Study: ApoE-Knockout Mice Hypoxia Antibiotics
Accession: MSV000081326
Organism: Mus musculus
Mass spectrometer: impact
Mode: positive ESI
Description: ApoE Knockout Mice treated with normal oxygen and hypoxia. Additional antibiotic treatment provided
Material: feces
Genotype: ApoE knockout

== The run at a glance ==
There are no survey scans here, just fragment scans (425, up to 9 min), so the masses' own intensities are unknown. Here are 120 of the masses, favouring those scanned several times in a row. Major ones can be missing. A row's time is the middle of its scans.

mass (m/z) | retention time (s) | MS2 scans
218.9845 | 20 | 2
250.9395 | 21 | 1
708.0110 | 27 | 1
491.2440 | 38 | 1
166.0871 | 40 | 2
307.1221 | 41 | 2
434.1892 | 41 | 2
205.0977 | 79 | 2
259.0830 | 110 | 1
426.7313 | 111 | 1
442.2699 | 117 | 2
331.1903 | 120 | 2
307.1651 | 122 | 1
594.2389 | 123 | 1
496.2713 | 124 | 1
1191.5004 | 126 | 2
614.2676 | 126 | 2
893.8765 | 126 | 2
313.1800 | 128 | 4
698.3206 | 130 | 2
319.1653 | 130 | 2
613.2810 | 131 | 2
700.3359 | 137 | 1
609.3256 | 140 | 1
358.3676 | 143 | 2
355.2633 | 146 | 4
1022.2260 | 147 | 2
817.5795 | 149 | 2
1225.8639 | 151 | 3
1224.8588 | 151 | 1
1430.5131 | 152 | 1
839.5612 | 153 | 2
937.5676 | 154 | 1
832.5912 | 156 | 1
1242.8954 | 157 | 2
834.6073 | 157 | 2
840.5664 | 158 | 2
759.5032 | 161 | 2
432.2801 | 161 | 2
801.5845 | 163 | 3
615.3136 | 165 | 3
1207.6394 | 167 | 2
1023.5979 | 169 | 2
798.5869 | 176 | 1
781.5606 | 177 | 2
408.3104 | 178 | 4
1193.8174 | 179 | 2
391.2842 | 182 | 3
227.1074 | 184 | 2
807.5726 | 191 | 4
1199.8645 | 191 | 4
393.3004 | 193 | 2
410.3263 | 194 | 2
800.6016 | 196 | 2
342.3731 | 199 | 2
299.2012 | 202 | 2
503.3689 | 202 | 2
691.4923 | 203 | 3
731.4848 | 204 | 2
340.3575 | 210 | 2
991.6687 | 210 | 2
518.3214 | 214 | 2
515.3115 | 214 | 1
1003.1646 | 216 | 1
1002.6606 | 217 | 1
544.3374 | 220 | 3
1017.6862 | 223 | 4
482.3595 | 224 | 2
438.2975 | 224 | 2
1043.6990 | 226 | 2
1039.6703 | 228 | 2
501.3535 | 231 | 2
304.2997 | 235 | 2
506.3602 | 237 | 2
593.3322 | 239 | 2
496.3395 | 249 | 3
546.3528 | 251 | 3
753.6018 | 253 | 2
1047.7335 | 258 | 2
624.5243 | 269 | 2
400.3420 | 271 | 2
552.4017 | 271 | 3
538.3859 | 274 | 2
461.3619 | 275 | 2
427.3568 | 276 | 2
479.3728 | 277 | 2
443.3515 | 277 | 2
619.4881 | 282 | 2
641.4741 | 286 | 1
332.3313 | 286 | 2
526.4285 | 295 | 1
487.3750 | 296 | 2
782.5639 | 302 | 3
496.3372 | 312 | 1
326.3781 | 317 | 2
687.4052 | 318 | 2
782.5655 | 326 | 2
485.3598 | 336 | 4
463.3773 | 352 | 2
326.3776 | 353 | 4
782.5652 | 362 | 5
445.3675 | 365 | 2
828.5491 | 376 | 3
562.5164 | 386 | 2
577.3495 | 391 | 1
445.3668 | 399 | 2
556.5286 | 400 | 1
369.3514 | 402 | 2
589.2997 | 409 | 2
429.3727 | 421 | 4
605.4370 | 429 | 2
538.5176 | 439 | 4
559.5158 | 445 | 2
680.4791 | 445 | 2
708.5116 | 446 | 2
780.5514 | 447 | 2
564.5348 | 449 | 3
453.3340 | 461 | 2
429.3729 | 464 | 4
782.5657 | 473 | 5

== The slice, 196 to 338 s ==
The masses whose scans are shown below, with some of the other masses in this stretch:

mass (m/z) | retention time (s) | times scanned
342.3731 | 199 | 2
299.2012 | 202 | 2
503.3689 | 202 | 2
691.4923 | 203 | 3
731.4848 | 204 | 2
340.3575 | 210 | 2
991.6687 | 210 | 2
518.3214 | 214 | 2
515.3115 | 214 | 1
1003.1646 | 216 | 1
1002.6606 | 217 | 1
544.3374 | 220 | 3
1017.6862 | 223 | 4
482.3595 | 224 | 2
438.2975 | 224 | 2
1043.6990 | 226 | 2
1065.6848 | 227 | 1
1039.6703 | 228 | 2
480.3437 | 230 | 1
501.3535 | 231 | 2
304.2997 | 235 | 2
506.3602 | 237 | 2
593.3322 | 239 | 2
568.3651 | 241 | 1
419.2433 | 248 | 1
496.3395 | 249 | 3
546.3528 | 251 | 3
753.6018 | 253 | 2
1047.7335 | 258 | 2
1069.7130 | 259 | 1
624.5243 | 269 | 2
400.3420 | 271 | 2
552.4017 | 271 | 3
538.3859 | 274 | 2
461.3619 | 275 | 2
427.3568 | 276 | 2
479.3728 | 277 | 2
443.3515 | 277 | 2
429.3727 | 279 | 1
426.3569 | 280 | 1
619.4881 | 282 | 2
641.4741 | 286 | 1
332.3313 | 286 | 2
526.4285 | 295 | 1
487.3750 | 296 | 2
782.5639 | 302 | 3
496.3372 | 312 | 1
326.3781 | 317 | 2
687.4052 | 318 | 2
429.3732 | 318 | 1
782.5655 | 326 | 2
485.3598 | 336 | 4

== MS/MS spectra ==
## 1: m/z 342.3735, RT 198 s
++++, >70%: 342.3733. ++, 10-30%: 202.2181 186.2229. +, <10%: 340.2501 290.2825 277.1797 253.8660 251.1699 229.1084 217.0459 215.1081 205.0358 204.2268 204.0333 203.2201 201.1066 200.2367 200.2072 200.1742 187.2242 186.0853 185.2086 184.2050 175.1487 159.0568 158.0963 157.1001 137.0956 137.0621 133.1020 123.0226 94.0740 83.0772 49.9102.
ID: Best ion formula, uncertain: C22H48NO+. This scan alone may not settle the call.
Fragment ions:
342.3733 precursor
202.2181 C12H28NO+ loss of C10H20
200.2367 C13H30N+ loss of C9H18O
186.2229 C12H28N+ loss of C10H20O

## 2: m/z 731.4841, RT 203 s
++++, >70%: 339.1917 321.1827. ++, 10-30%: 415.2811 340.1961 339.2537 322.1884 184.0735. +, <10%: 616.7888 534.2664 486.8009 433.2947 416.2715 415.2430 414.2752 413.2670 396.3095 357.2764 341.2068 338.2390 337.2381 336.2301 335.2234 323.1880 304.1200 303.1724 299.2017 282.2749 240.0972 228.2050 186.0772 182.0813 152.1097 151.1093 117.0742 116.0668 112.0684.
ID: Ranked ion formulas (unconfirmed): C41H67N2O9+, score 0.09.

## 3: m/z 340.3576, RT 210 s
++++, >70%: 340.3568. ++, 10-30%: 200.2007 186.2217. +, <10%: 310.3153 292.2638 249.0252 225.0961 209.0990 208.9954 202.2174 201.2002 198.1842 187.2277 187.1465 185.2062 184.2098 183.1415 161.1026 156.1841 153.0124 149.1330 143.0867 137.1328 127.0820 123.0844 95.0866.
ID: Best ion formula, uncertain: C22H46NO+. This scan alone may not settle the call.
Fragment ions:
340.3568 precursor
202.2174 C12H28NO+ loss of C10H18
200.2007 C12H26NO+ loss of C10H20
186.2217 C12H28N+ loss of C10H18O
149.1330 C11H17+
137.1328 C10H17+
95.0866 C7H11+

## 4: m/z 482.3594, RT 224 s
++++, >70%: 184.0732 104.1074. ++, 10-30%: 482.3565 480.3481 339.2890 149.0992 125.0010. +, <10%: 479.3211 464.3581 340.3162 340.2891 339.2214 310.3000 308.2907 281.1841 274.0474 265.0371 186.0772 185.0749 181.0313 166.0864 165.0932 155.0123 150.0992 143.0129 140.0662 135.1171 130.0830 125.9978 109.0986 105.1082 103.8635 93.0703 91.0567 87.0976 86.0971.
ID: Likely the lipid LPC O-16:0 (C24H52NO6P, [M+H]+).
Fragment ions:
482.3565 precursor
339.2890 C21H39O3+
184.0732 C5H15NO4P+
135.1171 C10H15+
125.0010 C2H6O4P+
104.1074 C5H14NO+
86.0971 C5H12N+

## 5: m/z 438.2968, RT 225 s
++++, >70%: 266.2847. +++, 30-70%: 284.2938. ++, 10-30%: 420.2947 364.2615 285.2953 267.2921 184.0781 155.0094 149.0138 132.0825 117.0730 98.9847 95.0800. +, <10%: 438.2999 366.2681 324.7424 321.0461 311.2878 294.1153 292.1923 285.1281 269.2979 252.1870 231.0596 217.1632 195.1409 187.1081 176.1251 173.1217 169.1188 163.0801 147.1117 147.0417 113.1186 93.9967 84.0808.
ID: Tentatively the lipid LPE O-16:1 (C21H44NO6P, [M+H]+). This scan alone may not settle the call.
Fragment ions:
438.2999 precursor
364.2615 C18H39NO4P+ loss of C3H6O2
284.2938 C18H38NO+ loss of C3H7O5P
266.2847 C18H36N+ loss of C3H9O6P
98.9847 H4O4P+
84.0808 C5H10N+

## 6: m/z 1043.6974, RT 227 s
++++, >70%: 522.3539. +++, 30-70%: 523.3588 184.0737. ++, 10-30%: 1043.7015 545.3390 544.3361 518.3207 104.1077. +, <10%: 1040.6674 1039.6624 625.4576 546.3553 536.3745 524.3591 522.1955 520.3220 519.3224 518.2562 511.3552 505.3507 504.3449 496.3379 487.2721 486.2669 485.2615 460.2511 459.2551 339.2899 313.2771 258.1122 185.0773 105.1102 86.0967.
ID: Composition C52H105N2O14P2+; not identified further. Much of the strong signal is not assigned to this ion.

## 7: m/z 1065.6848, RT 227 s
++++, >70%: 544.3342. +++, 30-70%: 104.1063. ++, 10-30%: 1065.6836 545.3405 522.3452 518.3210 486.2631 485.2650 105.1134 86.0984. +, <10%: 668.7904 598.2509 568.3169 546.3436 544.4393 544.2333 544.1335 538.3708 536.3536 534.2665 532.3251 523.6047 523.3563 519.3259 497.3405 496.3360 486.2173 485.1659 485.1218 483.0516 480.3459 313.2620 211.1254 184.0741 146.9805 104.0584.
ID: Best ion formula, uncertain: C52H104N2NaO14P2+. This ion alone may not settle the call. Much of the strong signal is not assigned to this ion.

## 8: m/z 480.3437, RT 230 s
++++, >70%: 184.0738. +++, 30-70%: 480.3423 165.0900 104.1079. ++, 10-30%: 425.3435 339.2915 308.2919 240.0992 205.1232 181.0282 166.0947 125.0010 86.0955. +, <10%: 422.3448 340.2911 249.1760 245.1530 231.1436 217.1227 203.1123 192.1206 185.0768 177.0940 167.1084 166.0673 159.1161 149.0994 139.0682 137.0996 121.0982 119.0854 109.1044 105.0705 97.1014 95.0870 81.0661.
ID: Likely formula C24H50NO6P ([M+H]+, ion C24H51NO6P+). Likely class: Glycerophospholipids.
Fragment ions:
480.3423 precursor
339.2915 C21H39O3+
245.1530 C16H21O2+
240.0992 C8H19NO5P+
217.1227 C14H17O2+
205.1232 C13H17O2+
184.0738 C5H15NO4P+
125.0010 C2H6O4P+
119.0854 C9H11+
105.0705 C8H9+
104.1079 C5H14NO+
97.1014 C7H13+

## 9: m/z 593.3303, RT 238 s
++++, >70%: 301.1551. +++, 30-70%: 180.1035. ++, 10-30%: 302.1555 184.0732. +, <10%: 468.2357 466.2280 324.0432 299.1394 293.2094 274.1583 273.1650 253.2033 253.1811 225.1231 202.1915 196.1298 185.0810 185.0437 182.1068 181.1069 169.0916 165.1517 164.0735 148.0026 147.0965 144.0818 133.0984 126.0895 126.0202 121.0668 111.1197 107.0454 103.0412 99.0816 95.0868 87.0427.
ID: [M+H]+ of C33H44N4O6; best candidate, uncertain: Urobilinogen, CCC1=C(C)C(Cc2[nH]c(Cc3[nH]c(CC4NC(=O)C(C)=C4CC)c(C)c3CCC(=O)O)c(CCC(=O)O)c2C)NC1=O. Likely class: Tetrapyrroles and derivatives. This scan alone may not settle the call.
Fragment ions:
301.1551 C17H21N2O3+
299.1394 C17H19N2O3+
293.2094 C13H29N2O5+
202.1915 C10H24N3O+
196.1298 C6H18N3O4+
180.1035 C10H14NO2+
95.0868 C7H11+
Chance of each structure for C33H44N4O6 [M+H]+:
Urobilinogen, CCC1=C(C)C(Cc2[nH]c(Cc3[nH]c(CC4NC(=O)C(C)=C4CC)c(C)c3CCC(=O)O)c(CCC(=O)O)c2C)NC1=O (50%)
none of these (50%)

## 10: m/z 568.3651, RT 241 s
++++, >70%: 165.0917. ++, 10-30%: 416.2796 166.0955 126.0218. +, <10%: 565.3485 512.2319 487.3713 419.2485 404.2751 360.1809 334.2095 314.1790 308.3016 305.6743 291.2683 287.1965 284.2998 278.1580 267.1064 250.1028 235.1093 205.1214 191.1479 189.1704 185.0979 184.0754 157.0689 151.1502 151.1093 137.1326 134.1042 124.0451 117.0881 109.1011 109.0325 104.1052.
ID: Best ion formula, uncertain: C31H54NO6S+.
Fragment ions:
419.2485 C21H39O6S+ loss of C10H15N
416.2796 C25H38NO4+
314.1790 C16H28NO3S+
291.2683 C20H35O+
278.1580 C16H24NOS+
267.1064 C14H19O3S+
191.1479 C10H23OS+
185.0979 C13H13O+
184.0754 C12H10NO+
165.0917 C10H13O2+
157.0689 C8H13OS+
137.1326 C10H17+
126.0218 C2H8NO3S+
109.1011 C8H13+
109.0325 C3H9O2S+

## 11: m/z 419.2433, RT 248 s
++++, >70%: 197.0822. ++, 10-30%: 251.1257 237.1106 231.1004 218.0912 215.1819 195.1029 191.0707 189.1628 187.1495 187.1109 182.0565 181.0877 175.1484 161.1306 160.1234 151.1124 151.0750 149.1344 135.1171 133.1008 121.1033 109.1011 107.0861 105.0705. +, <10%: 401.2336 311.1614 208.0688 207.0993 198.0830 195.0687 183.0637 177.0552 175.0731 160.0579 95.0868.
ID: Best ion formula, uncertain: C24H35O6+.
Fragment ions:
401.2336 C24H33O5+ loss of H2O
197.0822 C10H13O4+
195.1029 C11H15O3+
191.0707 C11H11O3+
187.1495 C14H19+
177.0552 C10H9O3+
175.1484 C13H19+
151.1124 C10H15O+
151.0750 C9H11O2+
135.1171 C10H15+
133.1008 C10H13+
109.1011 C8H13+
107.0861 C8H11+
105.0705 C8H9+
95.0868 C7H11+

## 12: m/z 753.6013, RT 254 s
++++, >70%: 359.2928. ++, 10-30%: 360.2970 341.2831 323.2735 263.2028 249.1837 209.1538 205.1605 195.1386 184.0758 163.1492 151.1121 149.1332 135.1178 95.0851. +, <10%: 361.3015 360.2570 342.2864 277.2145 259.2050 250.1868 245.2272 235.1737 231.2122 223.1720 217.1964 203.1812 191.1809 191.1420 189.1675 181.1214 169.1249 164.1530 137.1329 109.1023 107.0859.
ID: Composition C48H81O6+; not identified further. Likely class: Steroids and steroid derivatives.
Fragment ions:
341.2831 C24H37O+
323.2735 C24H35+
263.2028 C17H27O2+
259.2050 C18H27O+
245.2272 C18H29+
231.2122 C17H27+
217.1964 C16H25+
209.1538 C13H21O2+
205.1605 C14H21O+
203.1812 C15H23+
195.1386 C12H19O2+
191.1809 C14H23+
163.1492 C12H19+
151.1121 C10H15O+
149.1332 C11H17+
137.1329 C10H17+
135.1178 C10H15+
109.1023 C8H13+
107.0859 C8H11+
95.0851 C7H11+

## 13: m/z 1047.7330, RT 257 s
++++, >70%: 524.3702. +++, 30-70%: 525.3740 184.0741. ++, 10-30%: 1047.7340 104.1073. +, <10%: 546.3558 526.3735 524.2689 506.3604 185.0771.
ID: Composition C52H109N2O14P2+; not identified further. Much of the strong signal is not assigned to this ion.

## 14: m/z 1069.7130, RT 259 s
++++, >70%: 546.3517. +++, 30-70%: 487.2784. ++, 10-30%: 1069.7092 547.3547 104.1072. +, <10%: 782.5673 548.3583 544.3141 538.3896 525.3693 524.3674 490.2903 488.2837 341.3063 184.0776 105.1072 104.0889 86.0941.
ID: Composition C52H108N2NaO14P2+; not identified further. Much of the strong signal is not assigned to this ion.

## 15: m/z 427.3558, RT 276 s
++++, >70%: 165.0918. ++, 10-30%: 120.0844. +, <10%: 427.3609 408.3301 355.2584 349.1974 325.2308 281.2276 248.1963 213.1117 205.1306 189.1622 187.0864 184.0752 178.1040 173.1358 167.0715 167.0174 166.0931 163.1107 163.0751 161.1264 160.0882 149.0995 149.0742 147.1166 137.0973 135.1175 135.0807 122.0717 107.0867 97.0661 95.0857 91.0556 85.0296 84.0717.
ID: Likely formula C29H46O2 ([M+H]+, ion C29H47O2+). Likely class: Prenol lipids.
Fragment ions:
427.3609 precursor
281.2276 C21H29+ loss of C8H18O2
165.0918 C10H13O2+
163.0751 C10H11O2+
147.1166 C11H15+
137.0973 C9H13O+
135.1175 C10H15+
135.0807 C9H11O+
107.0867 C8H11+
97.0661 C6H9O+
85.0296 C4H5O2+

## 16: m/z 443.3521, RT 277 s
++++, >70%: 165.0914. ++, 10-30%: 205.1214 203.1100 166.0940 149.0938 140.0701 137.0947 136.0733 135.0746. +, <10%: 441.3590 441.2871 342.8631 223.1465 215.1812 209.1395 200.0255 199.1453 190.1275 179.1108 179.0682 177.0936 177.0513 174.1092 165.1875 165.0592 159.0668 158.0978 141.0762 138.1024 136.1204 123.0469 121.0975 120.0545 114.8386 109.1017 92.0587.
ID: Best ion formula, uncertain: C29H47O3+. Likely class: Prenol lipids.
Fragment ions:
215.1812 C16H23+
205.1214 C13H17O2+
165.0914 C10H13O2+
109.1017 C8H13+
Chance of each structure:
13'-carboxy-alpha-tocopherol, Cc1c(C)c2c(c(C)c1O)CCC(C)(CCCC(C)CCCC(C)CCCC(C)C(=O)O)O2 as [M+H-H2O]+ (8%)
CC(C)=CCCC(C)=CCCC(C)=CCCC(C)(O)CCc1c(C)c(O)c(C)c(C)c1O as [M+H]+ (5%)
none of these (87%)

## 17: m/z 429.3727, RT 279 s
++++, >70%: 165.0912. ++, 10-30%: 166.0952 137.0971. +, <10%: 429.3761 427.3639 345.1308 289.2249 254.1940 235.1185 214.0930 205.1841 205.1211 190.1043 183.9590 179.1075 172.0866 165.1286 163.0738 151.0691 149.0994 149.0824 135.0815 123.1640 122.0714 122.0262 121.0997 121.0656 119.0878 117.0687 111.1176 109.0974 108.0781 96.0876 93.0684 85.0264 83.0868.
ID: Composition C29H49O2+; not identified further. This scan alone may not settle the call.
Fragment ions:
429.3761 precursor
179.1075 C11H15O2+
165.0912 C10H13O2+
137.0971 C9H13O+
111.1176 C8H15+

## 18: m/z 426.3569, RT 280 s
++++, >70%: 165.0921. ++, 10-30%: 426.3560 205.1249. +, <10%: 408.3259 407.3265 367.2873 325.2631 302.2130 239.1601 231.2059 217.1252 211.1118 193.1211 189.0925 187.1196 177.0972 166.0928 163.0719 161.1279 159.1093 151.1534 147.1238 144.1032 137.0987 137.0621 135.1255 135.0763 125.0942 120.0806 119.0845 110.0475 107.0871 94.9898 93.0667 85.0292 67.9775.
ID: Best ion formula, uncertain: C25H48NO4+.
Fragment ions:
165.0921 C10H13O2+
144.1032 C7H14NO2+
85.0292 C4H5O2+

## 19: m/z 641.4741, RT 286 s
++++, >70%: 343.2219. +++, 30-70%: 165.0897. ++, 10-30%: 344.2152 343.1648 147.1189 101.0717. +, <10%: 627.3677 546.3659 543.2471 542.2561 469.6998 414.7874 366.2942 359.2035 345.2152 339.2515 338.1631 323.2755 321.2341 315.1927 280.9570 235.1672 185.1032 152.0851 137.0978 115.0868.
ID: Small ions: 115.0868 C5H11N2O+, 101.0717 C4H9N2O+.

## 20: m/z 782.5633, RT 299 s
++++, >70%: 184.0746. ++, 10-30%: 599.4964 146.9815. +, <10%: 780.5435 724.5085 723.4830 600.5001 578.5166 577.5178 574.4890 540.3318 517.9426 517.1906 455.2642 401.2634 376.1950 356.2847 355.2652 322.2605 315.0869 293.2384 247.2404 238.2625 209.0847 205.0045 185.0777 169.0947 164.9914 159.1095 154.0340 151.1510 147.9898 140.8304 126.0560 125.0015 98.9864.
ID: Best ion formula, uncertain: C44H81NO8P+. Likely class: Glycerophospholipids.
Fragment ions:
600.5001 C38H66NO4+ loss of C6H15O4P
577.5178 C37H69O4+
184.0746 C5H15NO4P+
126.0560 C6H8NO2+

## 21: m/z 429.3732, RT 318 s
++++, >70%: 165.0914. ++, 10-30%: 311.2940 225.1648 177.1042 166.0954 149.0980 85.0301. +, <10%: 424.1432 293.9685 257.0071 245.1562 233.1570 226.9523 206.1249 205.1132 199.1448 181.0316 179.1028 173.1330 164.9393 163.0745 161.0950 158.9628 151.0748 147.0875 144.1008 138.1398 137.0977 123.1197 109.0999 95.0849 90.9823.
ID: Best ion formula, uncertain: C29H49O2+.
Fragment ions:
311.2940 C20H39O2+ loss of C9H10
225.1648 C17H21+
173.1330 C13H17+
165.0914 C10H13O2+
151.0748 C9H11O2+
95.0849 C7H11+

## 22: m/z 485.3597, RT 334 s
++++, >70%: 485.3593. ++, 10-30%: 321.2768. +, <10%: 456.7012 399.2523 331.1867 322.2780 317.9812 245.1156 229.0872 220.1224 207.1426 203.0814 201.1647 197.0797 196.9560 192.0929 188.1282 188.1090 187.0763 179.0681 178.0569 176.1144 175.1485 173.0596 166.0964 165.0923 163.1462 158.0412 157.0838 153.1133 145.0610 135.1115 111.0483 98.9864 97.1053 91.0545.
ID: Best ion formula, uncertain: C29H50NaO4+. This ion alone may not settle the call.
Fragment ions:
485.3593 precursor
399.2523 C23H36NaO4+ loss of C6H14
331.1867 C18H28NaO4+ loss of C11H22
321.2768 C19H38NaO2+ loss of C10H12O2
245.1156 C13H18NaO3+
201.1647 C15H21+
197.0797 C8H14NaO4+
187.0763 C12H11O2+
179.0681 C8H12NaO3+
175.1485 C13H19+
173.0596 C11H9O2+
165.0923 C10H13O2+
157.0838 C6H14NaO3+
91.0545 C7H7+

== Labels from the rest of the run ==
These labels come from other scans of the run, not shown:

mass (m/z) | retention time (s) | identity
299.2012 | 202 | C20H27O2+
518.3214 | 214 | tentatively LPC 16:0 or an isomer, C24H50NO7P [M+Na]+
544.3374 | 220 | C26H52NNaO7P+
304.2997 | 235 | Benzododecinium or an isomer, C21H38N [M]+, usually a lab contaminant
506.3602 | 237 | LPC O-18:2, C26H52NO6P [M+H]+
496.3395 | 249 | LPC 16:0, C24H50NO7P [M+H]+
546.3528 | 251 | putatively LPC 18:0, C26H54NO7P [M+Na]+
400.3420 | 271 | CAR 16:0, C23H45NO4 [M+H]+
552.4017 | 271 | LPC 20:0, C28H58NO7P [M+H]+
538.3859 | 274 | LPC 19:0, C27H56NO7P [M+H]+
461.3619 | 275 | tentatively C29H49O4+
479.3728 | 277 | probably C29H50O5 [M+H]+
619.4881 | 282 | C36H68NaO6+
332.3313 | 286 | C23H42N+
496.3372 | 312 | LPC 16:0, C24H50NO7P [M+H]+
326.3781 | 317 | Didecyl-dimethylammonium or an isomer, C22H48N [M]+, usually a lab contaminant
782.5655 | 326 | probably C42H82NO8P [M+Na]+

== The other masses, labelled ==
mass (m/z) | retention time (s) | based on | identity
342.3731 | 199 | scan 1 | tentatively C22H48NO+
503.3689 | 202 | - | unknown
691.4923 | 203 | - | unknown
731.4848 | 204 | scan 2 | unknown
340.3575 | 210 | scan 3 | tentatively C22H46NO+
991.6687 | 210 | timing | probably [2M+H]+ of the molecule that gives 518.3214 (tentatively LPC 16:0 or an isomer)
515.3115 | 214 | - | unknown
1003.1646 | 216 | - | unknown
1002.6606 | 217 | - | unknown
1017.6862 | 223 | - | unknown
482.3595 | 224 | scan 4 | likely LPC O-16:0, C24H52NO6P [M+H]+
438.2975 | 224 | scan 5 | tentatively LPE O-16:1, C21H44NO6P [M+H]+
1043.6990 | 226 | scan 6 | probably C52H105N2O14P2+ (the spectrum may be mixed)
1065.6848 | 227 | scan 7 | tentatively C52H104N2NaO14P2+ (the spectrum may be mixed)
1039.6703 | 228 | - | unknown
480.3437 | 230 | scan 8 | probably C24H50NO6P [M+H]+
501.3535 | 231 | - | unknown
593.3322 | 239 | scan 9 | tentatively Urobilinogen, C33H44N4O6 [M+H]+
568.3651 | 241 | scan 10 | tentatively C31H54NO6S+
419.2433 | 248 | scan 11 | tentatively C24H35O6+
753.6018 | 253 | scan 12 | C48H81O6+
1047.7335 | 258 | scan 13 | probably C52H109N2O14P2+ (the spectrum may be mixed)
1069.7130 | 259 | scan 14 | probably C52H108N2NaO14P2+ (the spectrum may be mixed)
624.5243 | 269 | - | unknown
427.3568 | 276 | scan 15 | probably C29H46O2 [M+H]+
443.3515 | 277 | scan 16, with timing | probably [M+H-2H2O]+ of the molecule that gives 479.3728 (C29H50O5)
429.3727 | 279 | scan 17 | probably C29H49O2+
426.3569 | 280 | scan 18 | tentatively C25H48NO4+
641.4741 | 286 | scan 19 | unknown
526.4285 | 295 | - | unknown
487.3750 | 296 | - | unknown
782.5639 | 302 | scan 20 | tentatively C44H81NO8P+
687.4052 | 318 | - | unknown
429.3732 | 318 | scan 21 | tentatively C29H49O2+
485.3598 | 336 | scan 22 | tentatively C29H50NaO4+

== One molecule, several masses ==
- At 214 s, 2 masses probably come from one molecule, tentatively LPC 16:0 or an isomer (C24H50NO7P): 518.3214 [M+Na]+ and 991.6687 [2M+H]+.
- At 277 s, 2 masses probably come from one molecule, C29H50O5: 479.3728 [M+H]+ and 443.3515 [M+H-2H2O]+.